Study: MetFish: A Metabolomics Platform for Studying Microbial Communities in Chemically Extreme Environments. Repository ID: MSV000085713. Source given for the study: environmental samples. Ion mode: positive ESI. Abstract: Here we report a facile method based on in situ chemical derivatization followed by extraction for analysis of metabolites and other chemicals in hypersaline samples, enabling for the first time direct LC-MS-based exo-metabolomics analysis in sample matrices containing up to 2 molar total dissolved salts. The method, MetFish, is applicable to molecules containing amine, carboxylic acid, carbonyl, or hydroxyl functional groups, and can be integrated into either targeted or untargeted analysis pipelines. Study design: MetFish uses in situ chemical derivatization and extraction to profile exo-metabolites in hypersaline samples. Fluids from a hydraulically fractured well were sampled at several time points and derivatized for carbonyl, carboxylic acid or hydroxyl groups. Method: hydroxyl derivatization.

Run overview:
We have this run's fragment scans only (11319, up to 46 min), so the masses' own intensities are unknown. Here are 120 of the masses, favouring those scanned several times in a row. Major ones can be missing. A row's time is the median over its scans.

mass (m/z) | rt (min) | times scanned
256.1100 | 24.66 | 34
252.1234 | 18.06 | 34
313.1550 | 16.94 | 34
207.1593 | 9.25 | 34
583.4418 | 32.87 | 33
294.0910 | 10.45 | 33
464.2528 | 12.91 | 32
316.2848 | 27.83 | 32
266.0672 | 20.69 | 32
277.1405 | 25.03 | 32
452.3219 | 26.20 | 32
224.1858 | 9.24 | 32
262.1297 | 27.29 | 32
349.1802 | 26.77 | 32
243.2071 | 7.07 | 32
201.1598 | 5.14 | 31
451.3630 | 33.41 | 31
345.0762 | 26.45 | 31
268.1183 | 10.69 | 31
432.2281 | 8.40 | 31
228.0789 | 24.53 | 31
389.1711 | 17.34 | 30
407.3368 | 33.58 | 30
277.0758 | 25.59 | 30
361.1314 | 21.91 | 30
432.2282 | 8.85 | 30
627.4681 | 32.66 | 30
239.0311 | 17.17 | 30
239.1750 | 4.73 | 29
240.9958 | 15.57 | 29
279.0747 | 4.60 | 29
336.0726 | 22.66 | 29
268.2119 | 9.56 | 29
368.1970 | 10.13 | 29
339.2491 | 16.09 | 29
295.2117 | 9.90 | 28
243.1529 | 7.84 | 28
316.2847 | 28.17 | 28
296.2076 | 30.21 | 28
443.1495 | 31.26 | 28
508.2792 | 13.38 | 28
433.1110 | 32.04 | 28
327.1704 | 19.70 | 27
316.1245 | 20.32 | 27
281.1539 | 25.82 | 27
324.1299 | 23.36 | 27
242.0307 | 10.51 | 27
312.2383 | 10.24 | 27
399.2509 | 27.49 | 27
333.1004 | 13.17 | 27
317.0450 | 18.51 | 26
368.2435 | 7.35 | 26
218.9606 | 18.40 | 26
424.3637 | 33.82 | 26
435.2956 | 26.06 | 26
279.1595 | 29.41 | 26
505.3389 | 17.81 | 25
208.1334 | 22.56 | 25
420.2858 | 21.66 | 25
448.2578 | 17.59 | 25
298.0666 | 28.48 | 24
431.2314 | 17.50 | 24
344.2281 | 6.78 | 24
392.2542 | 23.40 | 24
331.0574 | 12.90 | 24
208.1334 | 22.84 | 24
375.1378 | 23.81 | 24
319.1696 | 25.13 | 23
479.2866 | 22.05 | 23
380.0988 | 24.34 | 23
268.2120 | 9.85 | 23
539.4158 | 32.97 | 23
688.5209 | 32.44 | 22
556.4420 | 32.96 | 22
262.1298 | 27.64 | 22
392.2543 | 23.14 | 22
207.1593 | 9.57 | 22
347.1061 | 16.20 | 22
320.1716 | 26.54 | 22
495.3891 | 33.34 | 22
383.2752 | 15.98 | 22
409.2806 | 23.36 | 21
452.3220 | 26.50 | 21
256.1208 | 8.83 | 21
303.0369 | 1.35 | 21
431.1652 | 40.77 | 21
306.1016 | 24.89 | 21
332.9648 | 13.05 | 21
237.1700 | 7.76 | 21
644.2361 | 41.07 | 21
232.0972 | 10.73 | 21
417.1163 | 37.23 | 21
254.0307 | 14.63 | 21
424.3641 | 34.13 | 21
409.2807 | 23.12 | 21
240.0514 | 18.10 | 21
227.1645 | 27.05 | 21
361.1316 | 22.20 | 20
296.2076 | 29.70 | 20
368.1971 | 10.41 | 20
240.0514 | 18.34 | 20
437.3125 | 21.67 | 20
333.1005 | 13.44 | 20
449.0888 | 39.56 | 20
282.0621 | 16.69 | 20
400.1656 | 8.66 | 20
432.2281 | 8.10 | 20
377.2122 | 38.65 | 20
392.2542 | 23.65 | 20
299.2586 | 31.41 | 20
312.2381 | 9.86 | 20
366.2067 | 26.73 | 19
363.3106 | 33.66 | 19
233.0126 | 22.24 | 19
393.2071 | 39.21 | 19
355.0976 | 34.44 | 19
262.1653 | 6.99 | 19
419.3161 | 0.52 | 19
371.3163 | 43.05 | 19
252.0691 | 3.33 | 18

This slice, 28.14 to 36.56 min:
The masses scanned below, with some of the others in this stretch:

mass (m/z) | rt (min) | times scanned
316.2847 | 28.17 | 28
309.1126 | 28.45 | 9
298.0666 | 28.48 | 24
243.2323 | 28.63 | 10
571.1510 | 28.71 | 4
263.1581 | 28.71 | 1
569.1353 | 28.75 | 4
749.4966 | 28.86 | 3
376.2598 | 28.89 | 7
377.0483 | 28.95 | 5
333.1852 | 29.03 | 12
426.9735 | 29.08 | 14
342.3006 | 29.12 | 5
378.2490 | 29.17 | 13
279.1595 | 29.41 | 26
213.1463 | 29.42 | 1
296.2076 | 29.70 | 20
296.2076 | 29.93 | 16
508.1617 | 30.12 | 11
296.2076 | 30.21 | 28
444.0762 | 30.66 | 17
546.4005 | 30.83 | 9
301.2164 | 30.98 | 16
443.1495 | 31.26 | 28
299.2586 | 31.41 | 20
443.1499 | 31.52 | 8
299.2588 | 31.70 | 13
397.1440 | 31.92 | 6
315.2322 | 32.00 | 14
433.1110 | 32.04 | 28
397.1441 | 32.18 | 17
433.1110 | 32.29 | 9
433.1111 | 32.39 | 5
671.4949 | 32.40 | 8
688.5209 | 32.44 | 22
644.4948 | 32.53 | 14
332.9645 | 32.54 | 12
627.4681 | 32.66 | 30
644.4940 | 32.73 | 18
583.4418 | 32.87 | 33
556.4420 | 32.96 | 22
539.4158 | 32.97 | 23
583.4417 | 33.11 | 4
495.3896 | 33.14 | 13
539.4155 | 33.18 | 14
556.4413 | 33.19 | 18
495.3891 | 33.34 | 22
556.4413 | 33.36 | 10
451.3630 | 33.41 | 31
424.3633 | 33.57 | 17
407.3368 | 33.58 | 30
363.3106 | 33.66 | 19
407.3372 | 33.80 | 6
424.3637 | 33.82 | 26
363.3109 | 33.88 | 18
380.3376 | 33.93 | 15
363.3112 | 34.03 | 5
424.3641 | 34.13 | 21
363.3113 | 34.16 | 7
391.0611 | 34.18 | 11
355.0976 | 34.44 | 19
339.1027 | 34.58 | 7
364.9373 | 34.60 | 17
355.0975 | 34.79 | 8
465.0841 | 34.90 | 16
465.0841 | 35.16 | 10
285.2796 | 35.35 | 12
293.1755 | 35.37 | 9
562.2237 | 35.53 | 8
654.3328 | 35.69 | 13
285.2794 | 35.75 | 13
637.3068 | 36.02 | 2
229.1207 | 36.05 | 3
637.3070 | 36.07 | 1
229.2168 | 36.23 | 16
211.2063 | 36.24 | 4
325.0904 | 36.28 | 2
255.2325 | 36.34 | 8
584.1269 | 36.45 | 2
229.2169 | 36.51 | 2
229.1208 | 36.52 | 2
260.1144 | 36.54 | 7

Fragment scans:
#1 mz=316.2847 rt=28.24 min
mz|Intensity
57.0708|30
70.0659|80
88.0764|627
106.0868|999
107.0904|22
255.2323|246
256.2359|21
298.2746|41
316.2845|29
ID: Likely formula C18H37NO3 ([M+H]+, ion C18H38NO3+). Confidence 1.00. Likely class: Fatty Acyls.
Assigned peaks:
- 70.0659 C4H8N+
- 88.0764 C4H10NO+
- 106.0868 C4H12NO2+
- 255.2323 C16H31O2+ loss of C2H7NO
- 298.2746 C18H36NO2+ loss of H2O
- 316.2845 C18H38NO3+ precursor

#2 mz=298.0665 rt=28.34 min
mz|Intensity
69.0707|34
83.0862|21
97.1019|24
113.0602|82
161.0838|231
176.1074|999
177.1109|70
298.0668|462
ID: Tentative formulas, best first: C14H17ClNO2S+, score 0.82. The first would be C14H16ClNO2S as [M+H]+. If C14H17ClNO2S+: fragments: 176.1074 C11H14NO+, 113.0602 C6H9O2+.

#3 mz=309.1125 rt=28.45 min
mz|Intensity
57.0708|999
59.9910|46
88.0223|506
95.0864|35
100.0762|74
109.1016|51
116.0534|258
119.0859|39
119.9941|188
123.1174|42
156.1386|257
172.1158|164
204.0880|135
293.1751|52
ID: By mass alone: 109.1016 C8H13+, 100.0762 C5H10NO+, 57.0708 C4H9+. Tentative formulas, best first: C11H21N2O6S+, score 0.09.

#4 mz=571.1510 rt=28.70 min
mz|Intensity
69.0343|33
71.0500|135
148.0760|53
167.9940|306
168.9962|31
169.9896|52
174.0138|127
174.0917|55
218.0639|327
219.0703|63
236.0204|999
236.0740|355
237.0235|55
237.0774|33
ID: Ion formula probably C27H31N4O4S3+. Confidence 0.61.
Assigned peaks:
- 71.0500 C4H7O+
- 148.0760 C9H10NO+
- 167.9940 C7H6NS2+
- 174.0917 C11H12NO+
- 218.0639 C12H12NOS+
- 236.0204 C11H10NOS2+
- 236.0740 C10H12N4OS+•

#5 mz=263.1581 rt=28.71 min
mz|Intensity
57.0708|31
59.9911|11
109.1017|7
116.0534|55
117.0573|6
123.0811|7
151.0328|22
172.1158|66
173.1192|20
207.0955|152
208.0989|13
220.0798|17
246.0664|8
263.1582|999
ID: Likely formula C15H22N2S ([M+H]+, ion C15H23N2S+). Confidence 0.74.
Ranked candidates for C15H22N2S [M+H]+:
- N,N-dibutyl-1,3-benzothiazol-2-amine, CCCCN(CCCC)c1nc2ccccc2s1 23%
- N,N-bis(2-methylpropyl)-1,3-benzothiazol-2-amine, CC(C)CN(CC(C)C)c1nc2ccccc2s1 4%
- something else 73%
Assigned peaks:
- 57.0708 C4H9+
- 59.9911 CH2NS+
- 109.1017 C8H13+
- 116.0534 C5H10NS+
- 151.0328 C7H7N2S+
- 172.1158 C9H18NS+ loss of C6H5N
- 207.0955 C11H15N2S+ loss of C4H8
- 263.1582 C15H23N2S+ precursor

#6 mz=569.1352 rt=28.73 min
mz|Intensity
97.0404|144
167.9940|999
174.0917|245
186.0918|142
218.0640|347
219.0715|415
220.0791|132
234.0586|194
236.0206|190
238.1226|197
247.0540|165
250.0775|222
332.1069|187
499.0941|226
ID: By mass alone: 97.0404 C4H5N2O+.

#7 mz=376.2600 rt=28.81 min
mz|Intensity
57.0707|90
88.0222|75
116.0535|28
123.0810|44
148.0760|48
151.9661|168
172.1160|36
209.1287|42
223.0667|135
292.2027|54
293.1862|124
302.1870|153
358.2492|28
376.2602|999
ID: Ion formula probably C21H34N3O3+. Confidence 0.81.
Assigned peaks:
- 57.0707 C4H9+
- 123.0810 C8H11O+
- 148.0760 C9H10NO+
- 209.1287 C11H17N2O2+
- 292.2027 C16H26N3O2+ loss of C5H8O
- 293.1862 C16H25N2O3+ loss of C5H9N
- 302.1870 C17H24N3O2+ loss of C4H10O
- 358.2492 C21H32N3O2+ loss of H2O
- 376.2602 C21H34N3O3+ precursor

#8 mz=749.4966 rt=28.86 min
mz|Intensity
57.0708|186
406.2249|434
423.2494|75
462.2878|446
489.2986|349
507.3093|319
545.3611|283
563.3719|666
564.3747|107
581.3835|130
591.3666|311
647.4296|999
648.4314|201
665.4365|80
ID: By mass alone: 57.0708 C4H9+.

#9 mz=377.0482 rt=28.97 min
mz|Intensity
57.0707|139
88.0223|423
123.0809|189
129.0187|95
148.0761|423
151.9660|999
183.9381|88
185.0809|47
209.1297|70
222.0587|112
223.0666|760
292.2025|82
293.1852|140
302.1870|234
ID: By mass alone: 57.0707 C4H9+. Tentative formulas, best first: C13H17N2O7S2+, score 0.22.

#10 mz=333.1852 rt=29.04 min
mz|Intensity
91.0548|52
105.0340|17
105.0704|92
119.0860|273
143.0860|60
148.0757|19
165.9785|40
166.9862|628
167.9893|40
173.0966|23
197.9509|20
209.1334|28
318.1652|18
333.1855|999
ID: Composition C23H25O2+; not identified further. A better scan would help confirm this.

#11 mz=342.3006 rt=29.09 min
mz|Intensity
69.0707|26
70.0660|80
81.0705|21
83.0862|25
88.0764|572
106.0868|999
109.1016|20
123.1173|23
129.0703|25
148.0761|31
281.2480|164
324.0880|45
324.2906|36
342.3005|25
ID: Likely formula C20H39NO3 ([M+H]+, ion C20H40NO3+). Confidence 0.99.
Assigned peaks:
- 70.0660 C4H8N+
- 88.0764 C4H10NO+
- 106.0868 C4H12NO2+
- 281.2480 C18H33O2+ loss of C2H7NO
- 342.3005 C20H40NO3+ precursor

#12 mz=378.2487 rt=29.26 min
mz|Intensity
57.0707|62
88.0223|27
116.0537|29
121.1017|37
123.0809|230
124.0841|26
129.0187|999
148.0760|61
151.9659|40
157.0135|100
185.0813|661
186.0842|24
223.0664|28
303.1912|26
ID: Tentatively Tributyl citrate, CCCCOC(=O)CC(O)(CC(=O)OCCCC)C(=O)OCCCC (C18H32O7, [M+NH4]+). Confidence 0.58.
Ranked candidates for C18H32O7 [M+NH4]+:
- Tributyl citrate, CCCCOC(=O)CC(O)(CC(=O)OCCCC)C(=O)OCCCC 58%
- dibutyl 2-(1-butylperoxyethenyl)-2-hydroxybutanedioate, C=C(OOCCCC)C(O)(CC(=O)OCCCC)C(=O)OCCCC 13%
- tris(2-methylpropyl) 2-hydroxypropane-1,2,3-tricarboxylate, CC(C)COC(=O)CC(O)(CC(=O)OCC(C)C)C(=O)OCC(C)C 9%
- CCCCOC(=O)CC(O)(CC(=O)OCC(C)C)C(=O)OCC(C)C 4%
- something else 16%
Assigned peaks:
- 57.0707 C4H9+
- 123.0809 C8H11O+
- 129.0187 C5H5O4+
- 157.0135 C6H5O5+
- 185.0813 C9H13O4+

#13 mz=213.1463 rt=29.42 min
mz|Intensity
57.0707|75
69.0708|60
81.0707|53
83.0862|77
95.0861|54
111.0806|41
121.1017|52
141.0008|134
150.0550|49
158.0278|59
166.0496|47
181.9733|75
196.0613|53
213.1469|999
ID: By mass alone: 57.0707 C4H9+.

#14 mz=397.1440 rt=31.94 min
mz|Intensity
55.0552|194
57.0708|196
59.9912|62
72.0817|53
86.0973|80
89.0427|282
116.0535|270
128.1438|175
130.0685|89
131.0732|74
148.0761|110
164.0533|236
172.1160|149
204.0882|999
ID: By mass alone: 128.1438 C8H18N+, 86.0973 C5H12N+, 72.0817 C4H10N+, 57.0708 C4H9+, 55.0552 C4H7+. Tentative formulas, best first: C18H25N2O6S+, score 0.18.

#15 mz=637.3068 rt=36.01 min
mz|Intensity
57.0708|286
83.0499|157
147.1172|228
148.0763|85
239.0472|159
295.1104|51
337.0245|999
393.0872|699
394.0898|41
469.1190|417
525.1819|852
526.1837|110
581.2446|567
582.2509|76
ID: Tentatively CC(C)(C)c1ccc(OP2(=O)OCC3(CO2)COP(=O)(Oc2ccc(C(C)(C)C)cc2C(C)(C)C)OC3)c(C(C)(C)C)c1 or a related isomer (C33H50O8P2, [M+H]+). Confidence 0.50.
Ranked candidates for C33H50O8P2 [M+H]+:
- CC(C)(C)c1ccc(OP2(=O)OCC3(CO2)COP(=O)(Oc2ccc(C(C)(C)C)cc2C(C)(C)C)OC3)c(C(C)(C)C)c1 43%
- something else 57%
Assigned peaks:
- 57.0708 C4H9+
- 83.0499 C5H7O+
- 147.1172 C11H15+
- 239.0472 C11H12O4P+
- 295.1104 C15H20O4P+
- 337.0245 C11H15O8P2+
- 393.0872 C15H23O8P2+
- 469.1190 C21H27O8P2+
- 525.1819 C25H35O8P2+
- 581.2446 C29H43O8P2+ loss of C4H8

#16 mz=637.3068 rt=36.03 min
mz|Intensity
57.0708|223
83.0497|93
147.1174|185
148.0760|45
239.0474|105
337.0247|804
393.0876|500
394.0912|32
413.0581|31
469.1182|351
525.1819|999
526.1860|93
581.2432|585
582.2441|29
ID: Tentatively CC(C)(C)c1ccc(OP2(=O)OCC3(CO2)COP(=O)(Oc2ccc(C(C)(C)C)cc2C(C)(C)C)OC3)c(C(C)(C)C)c1 or a related isomer (C33H50O8P2, [M+H]+). Confidence 0.50. Likely class: Organic phosphoric acids and derivatives.
Ranked candidates for C33H50O8P2 [M+H]+:
- CC(C)(C)c1ccc(OP2(=O)OCC3(CO2)COP(=O)(Oc2ccc(C(C)(C)C)cc2C(C)(C)C)OC3)c(C(C)(C)C)c1 43%
- something else 57%
Assigned peaks:
- 57.0708 C4H9+
- 83.0497 C5H7O+
- 147.1174 C11H15+
- 239.0474 C11H12O4P+
- 337.0247 C11H15O8P2+
- 393.0876 C15H23O8P2+
- 469.1182 C21H27O8P2+
- 525.1819 C25H35O8P2+

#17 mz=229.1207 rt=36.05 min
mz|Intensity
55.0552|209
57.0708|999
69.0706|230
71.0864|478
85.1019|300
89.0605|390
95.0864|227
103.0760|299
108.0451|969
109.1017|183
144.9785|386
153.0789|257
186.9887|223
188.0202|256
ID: By mass alone: 109.1017 C8H13+, 108.0451 C6H6NO+, 103.0760 C5H11O2+, 95.0864 C7H11+, 89.0605 C4H9O2+, 85.1019 C6H13+, 71.0864 C5H11+, 69.0706 C5H9+, 57.0708 C4H9+, 55.0552 C4H7+. Commonly read as 89.0605 (polyethylene glycol unit), though other structures fit.

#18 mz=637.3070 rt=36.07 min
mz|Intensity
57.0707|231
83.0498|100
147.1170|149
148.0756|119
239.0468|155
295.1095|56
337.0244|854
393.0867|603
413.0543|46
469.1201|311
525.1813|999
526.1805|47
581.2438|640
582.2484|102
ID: Tentatively CC(C)(C)c1ccc(OP2(=O)OCC3(CO2)COP(=O)(Oc2ccc(C(C)(C)C)cc2C(C)(C)C)OC3)c(C(C)(C)C)c1 or a related isomer (C33H50O8P2, [M+H]+). Confidence 0.50.
Ranked candidates for C33H50O8P2 [M+H]+:
- CC(C)(C)c1ccc(OP2(=O)OCC3(CO2)COP(=O)(Oc2ccc(C(C)(C)C)cc2C(C)(C)C)OC3)c(C(C)(C)C)c1 43%
- something else 57%
Assigned peaks:
- 57.0707 C4H9+
- 83.0498 C5H7O+
- 147.1170 C11H15+
- 239.0468 C4H17O7P2+
- 295.1095 C8H25O7P2+
- 337.0244 C11H15O8P2+
- 393.0867 C15H23O8P2+
- 469.1201 C21H27O8P2+
- 525.1813 C25H35O8P2+
- 581.2438 C29H43O8P2+ loss of C4H8

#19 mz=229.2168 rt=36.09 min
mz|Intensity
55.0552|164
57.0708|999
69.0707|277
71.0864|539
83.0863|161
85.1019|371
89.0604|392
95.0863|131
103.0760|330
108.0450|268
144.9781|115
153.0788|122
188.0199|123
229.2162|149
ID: Tentatively Myristic acid, CCCCCCCCCCCCCC(=O)O or a related isomer (C14H28O2, [M+H]+). Confidence 0.64. Likely class: Fatty Acyls.
Ranked candidates for C14H28O2 [M+H]+:
- Myristic acid, CCCCCCCCCCCCCC(=O)O 15%
- something else 85%
Assigned peaks:
- 55.0552 C4H7+
- 57.0708 C4H9+
- 69.0707 C5H9+
- 71.0864 C5H11+
- 83.0863 C6H11+
- 85.1019 C6H13+
- 95.0863 C7H11+
- 103.0760 C5H11O2+
- 229.2162 C14H29O2+ precursor

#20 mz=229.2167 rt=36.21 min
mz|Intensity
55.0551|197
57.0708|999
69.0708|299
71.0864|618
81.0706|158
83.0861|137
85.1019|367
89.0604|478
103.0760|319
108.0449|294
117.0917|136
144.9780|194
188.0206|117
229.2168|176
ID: Tentatively Myristic acid, CCCCCCCCCCCCCC(=O)O or a related isomer (C14H28O2, [M+H]+). Confidence 0.63.
Ranked candidates for C14H28O2 [M+H]+:
- Myristic acid, CCCCCCCCCCCCCC(=O)O 15%
- something else 85%
Assigned peaks:
- 55.0551 C4H7+
- 57.0708 C4H9+
- 69.0708 C5H9+
- 71.0864 C5H11+
- 81.0706 C6H9+
- 83.0861 C6H11+
- 85.1019 C6H13+
- 103.0760 C5H11O2+
- 117.0917 C6H13O2+
- 229.2168 C14H29O2+ precursor

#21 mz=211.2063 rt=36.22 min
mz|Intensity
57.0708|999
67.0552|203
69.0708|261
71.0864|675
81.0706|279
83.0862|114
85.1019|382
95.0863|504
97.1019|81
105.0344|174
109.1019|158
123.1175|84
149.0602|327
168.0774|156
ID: Tentatively Myristic acid, CCCCCCCCCCCCCC(=O)O or a related isomer (C14H28O2, [M+H-H2O]+). Confidence 0.54. Likely class: Fatty Acyls.
Ranked candidates for C14H28O2 [M+H-H2O]+:
- Myristic acid, CCCCCCCCCCCCCC(=O)O 33%
- 2-hydroxytetradecan-5-one, CCCCCCCCCC(=O)CCC(C)O 8%
- 1-hydroxytetradecan-4-one, CCCCCCCCCCC(=O)CCCO 5%
- something else 54%
Assigned peaks:
- 57.0708 C4H9+
- 67.0552 C5H7+
- 69.0708 C5H9+
- 71.0864 C5H11+
- 81.0706 C6H9+
- 83.0862 C6H11+
- 85.1019 C6H13+
- 95.0863 C7H11+
- 97.1019 C7H13+
- 109.1019 C8H13+
- 123.1175 C9H15+ loss of C5H12O

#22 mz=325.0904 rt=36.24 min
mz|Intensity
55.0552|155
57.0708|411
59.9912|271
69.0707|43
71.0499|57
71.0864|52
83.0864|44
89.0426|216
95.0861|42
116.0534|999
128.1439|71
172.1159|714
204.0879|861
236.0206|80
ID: By mass alone: 71.0864 C5H11+, 71.0499 C4H7O+, 57.0708 C4H9+, 55.0552 C4H7+.

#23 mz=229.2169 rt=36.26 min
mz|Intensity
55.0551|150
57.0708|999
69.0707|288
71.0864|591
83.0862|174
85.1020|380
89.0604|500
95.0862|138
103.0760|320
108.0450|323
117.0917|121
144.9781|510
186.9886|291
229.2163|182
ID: Tentatively Myristic acid, CCCCCCCCCCCCCC(=O)O or a related isomer (C14H28O2, [M+H]+). Confidence 0.63. Likely class: Fatty Acyls.
Ranked candidates for C14H28O2 [M+H]+:
- Myristic acid, CCCCCCCCCCCCCC(=O)O 15%
- something else 85%
Assigned peaks:
- 55.0551 C4H7+
- 57.0708 C4H9+
- 69.0707 C5H9+
- 71.0864 C5H11+
- 83.0862 C6H11+
- 85.1020 C6H13+
- 95.0862 C7H11+
- 103.0760 C5H11O2+
- 117.0917 C6H13O2+
- 229.2163 C14H29O2+ precursor

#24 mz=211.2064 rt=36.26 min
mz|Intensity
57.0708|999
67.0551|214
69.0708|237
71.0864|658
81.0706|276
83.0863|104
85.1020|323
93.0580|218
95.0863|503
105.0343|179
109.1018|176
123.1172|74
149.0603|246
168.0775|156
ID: Tentatively Myristic acid, CCCCCCCCCCCCCC(=O)O or a related isomer (C14H28O2, [M+H-H2O]+). Confidence 0.54. Likely class: Fatty Acyls.
Ranked candidates for C14H28O2 [M+H-H2O]+:
- Myristic acid, CCCCCCCCCCCCCC(=O)O 33%
- 2-hydroxytetradecan-5-one, CCCCCCCCCC(=O)CCC(C)O 8%
- 1-hydroxytetradecan-4-one, CCCCCCCCCCC(=O)CCCO 5%
- something else 54%
Assigned peaks:
- 57.0708 C4H9+
- 67.0551 C5H7+
- 69.0708 C5H9+
- 71.0864 C5H11+
- 81.0706 C6H9+
- 83.0863 C6H11+
- 85.1020 C6H13+
- 95.0863 C7H11+
- 109.1018 C8H13+
- 123.1172 C9H15+ loss of C5H12O

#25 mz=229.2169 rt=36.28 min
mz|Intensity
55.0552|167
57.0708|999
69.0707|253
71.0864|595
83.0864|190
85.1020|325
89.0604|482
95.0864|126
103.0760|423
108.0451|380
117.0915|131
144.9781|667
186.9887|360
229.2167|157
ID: Tentatively Myristic acid, CCCCCCCCCCCCCC(=O)O or a related isomer (C14H28O2, [M+H]+). Confidence 0.63.
Ranked candidates for C14H28O2 [M+H]+:
- Myristic acid, CCCCCCCCCCCCCC(=O)O 15%
- something else 85%
Assigned peaks:
- 55.0552 C4H7+
- 57.0708 C4H9+
- 69.0707 C5H9+
- 71.0864 C5H11+
- 83.0864 C6H11+
- 85.1020 C6H13+
- 95.0864 C7H11+
- 103.0760 C5H11O2+
- 117.0915 C6H13O2+
- 229.2167 C14H29O2+ precursor

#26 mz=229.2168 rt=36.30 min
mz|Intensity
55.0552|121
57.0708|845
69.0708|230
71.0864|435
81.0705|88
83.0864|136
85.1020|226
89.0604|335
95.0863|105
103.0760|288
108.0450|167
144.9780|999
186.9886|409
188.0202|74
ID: Likely formula C14H28O2 ([M+H]+, ion C14H29O2+). Confidence 0.98. Likely class: Fatty Acyls.
Ranked candidates for C14H28O2 [M+H]+:
- Myristic acid, CCCCCCCCCCCCCC(=O)O 29%
- 7,11-dimethyldodecanoic acid, CC(C)CCCC(C)CCCCCC(=O)O 5%
- something else 66%
Assigned peaks:
- 55.0552 C4H7+
- 57.0708 C4H9+
- 69.0708 C5H9+
- 71.0864 C5H11+
- 81.0705 C6H9+
- 83.0864 C6H11+
- 85.1020 C6H13+
- 95.0863 C7H11+
- 103.0760 C5H11O2+

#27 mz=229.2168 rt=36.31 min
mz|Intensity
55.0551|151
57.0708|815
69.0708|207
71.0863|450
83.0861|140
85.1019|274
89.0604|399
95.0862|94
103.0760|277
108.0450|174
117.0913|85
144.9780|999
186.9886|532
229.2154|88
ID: Likely formula C14H28O2 ([M+H]+, ion C14H29O2+). Confidence 0.98.
Ranked candidates for C14H28O2 [M+H]+:
- Myristic acid, CCCCCCCCCCCCCC(=O)O 29%
- 7,11-dimethyldodecanoic acid, CC(C)CCCC(C)CCCCCC(=O)O 5%
- something else 66%
Assigned peaks:
- 55.0551 C4H7+
- 57.0708 C4H9+
- 69.0708 C5H9+
- 71.0863 C5H11+
- 83.0861 C6H11+
- 85.1019 C6H13+
- 95.0862 C7H11+
- 103.0760 C5H11O2+
- 117.0913 C6H13O2+
- 229.2154 C14H29O2+ precursor

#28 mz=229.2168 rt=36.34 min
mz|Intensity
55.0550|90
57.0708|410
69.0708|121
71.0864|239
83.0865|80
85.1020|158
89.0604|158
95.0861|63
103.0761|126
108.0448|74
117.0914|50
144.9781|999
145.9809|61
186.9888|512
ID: Likely formula C14H28O2 ([M+H]+, ion C14H29O2+).

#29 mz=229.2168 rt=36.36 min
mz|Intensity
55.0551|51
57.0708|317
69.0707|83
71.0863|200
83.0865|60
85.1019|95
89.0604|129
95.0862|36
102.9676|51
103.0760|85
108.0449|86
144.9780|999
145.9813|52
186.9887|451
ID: Likely formula C14H28O2 ([M+H]+, ion C14H29O2+). Some main peaks are unassigned, so the spectrum may be mixed.

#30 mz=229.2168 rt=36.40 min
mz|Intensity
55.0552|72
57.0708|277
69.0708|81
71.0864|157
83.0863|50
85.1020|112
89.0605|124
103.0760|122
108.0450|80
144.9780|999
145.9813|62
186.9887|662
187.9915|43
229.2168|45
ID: Likely formula C14H28O2 ([M+H]+, ion C14H29O2+). Some main peaks are unassigned, so the spectrum may be mixed.

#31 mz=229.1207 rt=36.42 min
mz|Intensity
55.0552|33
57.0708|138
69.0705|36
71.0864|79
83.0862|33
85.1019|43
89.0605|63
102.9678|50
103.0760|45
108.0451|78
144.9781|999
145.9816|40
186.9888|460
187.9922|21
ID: By mass alone: 108.0451 C6H6NO+, 89.0605 C4H9O2+, 71.0864 C5H11+, 57.0708 C4H9+.

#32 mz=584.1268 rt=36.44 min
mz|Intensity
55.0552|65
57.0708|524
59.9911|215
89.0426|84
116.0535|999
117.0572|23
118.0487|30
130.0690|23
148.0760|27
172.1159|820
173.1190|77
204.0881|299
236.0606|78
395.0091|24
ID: By mass alone: 57.0708 C4H9+, 55.0552 C4H7+.

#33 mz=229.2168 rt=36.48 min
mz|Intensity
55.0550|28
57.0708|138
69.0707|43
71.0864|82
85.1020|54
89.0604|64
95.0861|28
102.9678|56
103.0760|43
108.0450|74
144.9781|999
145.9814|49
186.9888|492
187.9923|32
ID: Likely formula C14H28O2 ([M+H]+, ion C14H29O2+). Some main peaks are unassigned, so the spectrum may be mixed.

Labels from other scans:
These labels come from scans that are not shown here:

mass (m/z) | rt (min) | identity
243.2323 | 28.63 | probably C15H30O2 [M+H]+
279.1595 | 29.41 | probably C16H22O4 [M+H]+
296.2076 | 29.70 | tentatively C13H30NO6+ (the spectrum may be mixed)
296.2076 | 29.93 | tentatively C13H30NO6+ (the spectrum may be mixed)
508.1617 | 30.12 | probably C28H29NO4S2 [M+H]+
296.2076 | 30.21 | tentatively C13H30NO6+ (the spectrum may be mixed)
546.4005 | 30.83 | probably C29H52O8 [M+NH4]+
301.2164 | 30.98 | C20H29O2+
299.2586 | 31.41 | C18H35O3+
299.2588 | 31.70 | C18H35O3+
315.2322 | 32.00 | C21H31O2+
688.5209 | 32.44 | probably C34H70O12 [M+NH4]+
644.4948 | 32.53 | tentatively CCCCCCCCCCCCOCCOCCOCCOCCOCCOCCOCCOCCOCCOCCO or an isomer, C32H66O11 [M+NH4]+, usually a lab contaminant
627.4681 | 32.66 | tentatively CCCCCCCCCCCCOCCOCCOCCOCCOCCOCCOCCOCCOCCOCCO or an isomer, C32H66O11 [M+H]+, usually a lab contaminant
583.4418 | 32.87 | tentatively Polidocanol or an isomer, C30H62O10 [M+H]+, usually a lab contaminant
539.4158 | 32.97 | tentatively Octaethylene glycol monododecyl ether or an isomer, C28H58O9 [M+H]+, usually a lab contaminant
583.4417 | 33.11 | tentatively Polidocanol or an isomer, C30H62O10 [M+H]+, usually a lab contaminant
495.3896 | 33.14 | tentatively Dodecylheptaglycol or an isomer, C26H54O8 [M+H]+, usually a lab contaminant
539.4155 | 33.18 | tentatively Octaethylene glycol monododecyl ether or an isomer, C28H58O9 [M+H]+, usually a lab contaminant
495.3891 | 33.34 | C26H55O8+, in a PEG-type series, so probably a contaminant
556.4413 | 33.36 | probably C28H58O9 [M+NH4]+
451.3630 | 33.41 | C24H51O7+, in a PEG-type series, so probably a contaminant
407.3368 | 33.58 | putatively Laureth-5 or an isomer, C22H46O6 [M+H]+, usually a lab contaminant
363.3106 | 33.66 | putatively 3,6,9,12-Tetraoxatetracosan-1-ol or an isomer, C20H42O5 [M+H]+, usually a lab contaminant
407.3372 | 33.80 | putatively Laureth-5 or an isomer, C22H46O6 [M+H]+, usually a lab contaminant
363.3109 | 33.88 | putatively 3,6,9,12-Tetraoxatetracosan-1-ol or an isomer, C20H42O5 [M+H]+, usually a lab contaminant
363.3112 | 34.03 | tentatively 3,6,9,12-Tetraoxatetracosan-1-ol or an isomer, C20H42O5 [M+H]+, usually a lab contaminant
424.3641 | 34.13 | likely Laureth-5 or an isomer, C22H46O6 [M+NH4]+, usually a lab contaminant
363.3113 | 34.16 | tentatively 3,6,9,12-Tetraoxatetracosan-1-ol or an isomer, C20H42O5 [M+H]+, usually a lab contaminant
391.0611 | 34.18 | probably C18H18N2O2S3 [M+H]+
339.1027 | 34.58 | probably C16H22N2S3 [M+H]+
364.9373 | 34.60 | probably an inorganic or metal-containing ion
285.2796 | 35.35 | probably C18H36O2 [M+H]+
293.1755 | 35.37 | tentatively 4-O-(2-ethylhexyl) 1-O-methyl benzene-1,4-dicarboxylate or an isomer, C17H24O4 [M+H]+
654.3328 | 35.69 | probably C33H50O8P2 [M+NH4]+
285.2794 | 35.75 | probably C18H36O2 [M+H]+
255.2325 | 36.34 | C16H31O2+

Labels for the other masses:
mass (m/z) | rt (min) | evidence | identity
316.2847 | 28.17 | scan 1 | probably C18H37NO3 [M+H]+
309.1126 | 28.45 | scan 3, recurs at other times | unassigned (perhaps background, or a peak's tail)
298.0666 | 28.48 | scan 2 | unassigned
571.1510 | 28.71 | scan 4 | tentatively C27H31N4O4S3+
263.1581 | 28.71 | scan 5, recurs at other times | probably C15H22N2S [M+H]+ (perhaps background, or a peak's tail)
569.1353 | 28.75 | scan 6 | unassigned
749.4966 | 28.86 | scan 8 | unassigned
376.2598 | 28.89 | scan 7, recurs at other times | tentatively C21H34N3O3+ (perhaps background, or a peak's tail)
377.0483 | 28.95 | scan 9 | unassigned
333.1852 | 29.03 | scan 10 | probably C23H25O2+
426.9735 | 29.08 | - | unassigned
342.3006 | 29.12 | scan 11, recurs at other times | probably C20H39NO3 [M+H]+ (perhaps background, or a peak's tail)
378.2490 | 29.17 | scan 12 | tentatively Tributyl citrate, C18H32O7 [M+NH4]+, usually a lab contaminant
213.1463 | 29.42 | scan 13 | unassigned
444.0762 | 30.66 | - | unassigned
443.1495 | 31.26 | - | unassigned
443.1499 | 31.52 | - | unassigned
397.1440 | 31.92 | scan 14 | unassigned
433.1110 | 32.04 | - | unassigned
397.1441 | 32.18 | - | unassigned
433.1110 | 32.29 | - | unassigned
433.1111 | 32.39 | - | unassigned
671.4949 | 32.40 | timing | probably [M+H]+ of the molecule that gives 688.5209 (C34H70O12)
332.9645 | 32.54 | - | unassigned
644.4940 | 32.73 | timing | probably [M+NH4]+ of the molecule that gives 627.4681 (tentatively CCCCCCCCCCCCOCCOCCOCCOCCOCCOCCOCCOCCOCCOCCO or an isomer), usually a lab contaminant
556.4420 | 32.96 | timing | probably [M+NH4]+ of the molecule that gives 539.4158 (tentatively Octaethylene glycol monododecyl ether or an isomer), usually a lab contaminant
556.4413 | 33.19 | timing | probably [M+NH4]+ of the molecule that gives 539.4155 (tentatively Octaethylene glycol monododecyl ether or an isomer), usually a lab contaminant
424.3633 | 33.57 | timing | probably [M+NH4]+ of the molecule that gives 407.3368 (putatively Laureth-5 or an isomer), usually a lab contaminant
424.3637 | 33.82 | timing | probably [M+NH4]+ of the molecule that gives 407.3372 (putatively Laureth-5 or an isomer), usually a lab contaminant
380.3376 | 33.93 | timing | probably [M+NH4]+ of the molecule that gives 363.3109 (putatively 3,6,9,12-Tetraoxatetracosan-1-ol or an isomer), usually a lab contaminant
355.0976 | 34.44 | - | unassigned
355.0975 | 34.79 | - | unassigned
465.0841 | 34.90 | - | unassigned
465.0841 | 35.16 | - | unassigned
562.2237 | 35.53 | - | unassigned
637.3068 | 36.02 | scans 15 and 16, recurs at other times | tentatively CC(C)(C)c1ccc(OP2(=O)OCC3(CO2)COP(=O)(Oc2ccc(C(C)(C)C)cc2C(C)(C)C)OC3)c(C(C)(C)C)c1 or an isomer, C33H50O8P2 [M+H]+, usually a lab contaminant (perhaps background, or a peak's tail)
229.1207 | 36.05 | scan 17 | unassigned
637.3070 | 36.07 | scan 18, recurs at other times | tentatively CC(C)(C)c1ccc(OP2(=O)OCC3(CO2)COP(=O)(Oc2ccc(C(C)(C)C)cc2C(C)(C)C)OC3)c(C(C)(C)C)c1 or an isomer, C33H50O8P2 [M+H]+, usually a lab contaminant (perhaps background, or a peak's tail)
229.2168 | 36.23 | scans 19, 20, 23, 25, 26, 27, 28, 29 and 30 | tentatively Myristic acid or an isomer, C14H28O2 [M+H]+
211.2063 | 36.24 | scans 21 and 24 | tentatively Myristic acid or an isomer, C14H28O2 [M+H-H2O]+
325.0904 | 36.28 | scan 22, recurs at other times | unassigned (perhaps background, or a peak's tail)
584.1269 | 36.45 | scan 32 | unassigned
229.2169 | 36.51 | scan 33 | probably C14H28O2 [M+H]+ (the spectrum may be mixed)
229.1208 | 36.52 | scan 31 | unassigned
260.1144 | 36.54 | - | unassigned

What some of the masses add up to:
- At 32.44 min, 2 masses probably come from one molecule, C34H70O12: 688.5209 [M+NH4]+ and 671.4949 [M+H]+.
- At 32.66 min, 2 masses probably come from one molecule, tentatively CCCCCCCCCCCCOCCOCCOCCOCCOCCOCCOCCOCCOCCOCCO or an isomer (C32H66O11), usually a lab contaminant: 627.4681 [M+H]+ and 644.4940 [M+NH4]+.
- At 32.97 min, 2 masses probably come from one molecule, tentatively Octaethylene glycol monododecyl ether or an isomer (C28H58O9), usually a lab contaminant: 539.4158 [M+H]+ and 556.4420 [M+NH4]+.
- At 33.18 min, 2 masses probably come from one molecule, tentatively Octaethylene glycol monododecyl ether or an isomer (C28H58O9), usually a lab contaminant: 539.4155 [M+H]+ and 556.4413 [M+NH4]+.
- At 33.58 min, 2 masses probably come from one molecule, putatively Laureth-5 or an isomer (C22H46O6), usually a lab contaminant: 407.3368 [M+H]+ and 424.3633 [M+NH4]+.
- At 33.80 min, 2 masses probably come from one molecule, putatively Laureth-5 or an isomer (C22H46O6), usually a lab contaminant: 407.3372 [M+H]+ and 424.3637 [M+NH4]+.
- At 33.88 min, 2 masses probably come from one molecule, putatively 3,6,9,12-Tetraoxatetracosan-1-ol or an isomer (C20H42O5), usually a lab contaminant: 363.3109 [M+H]+ and 380.3376 [M+NH4]+.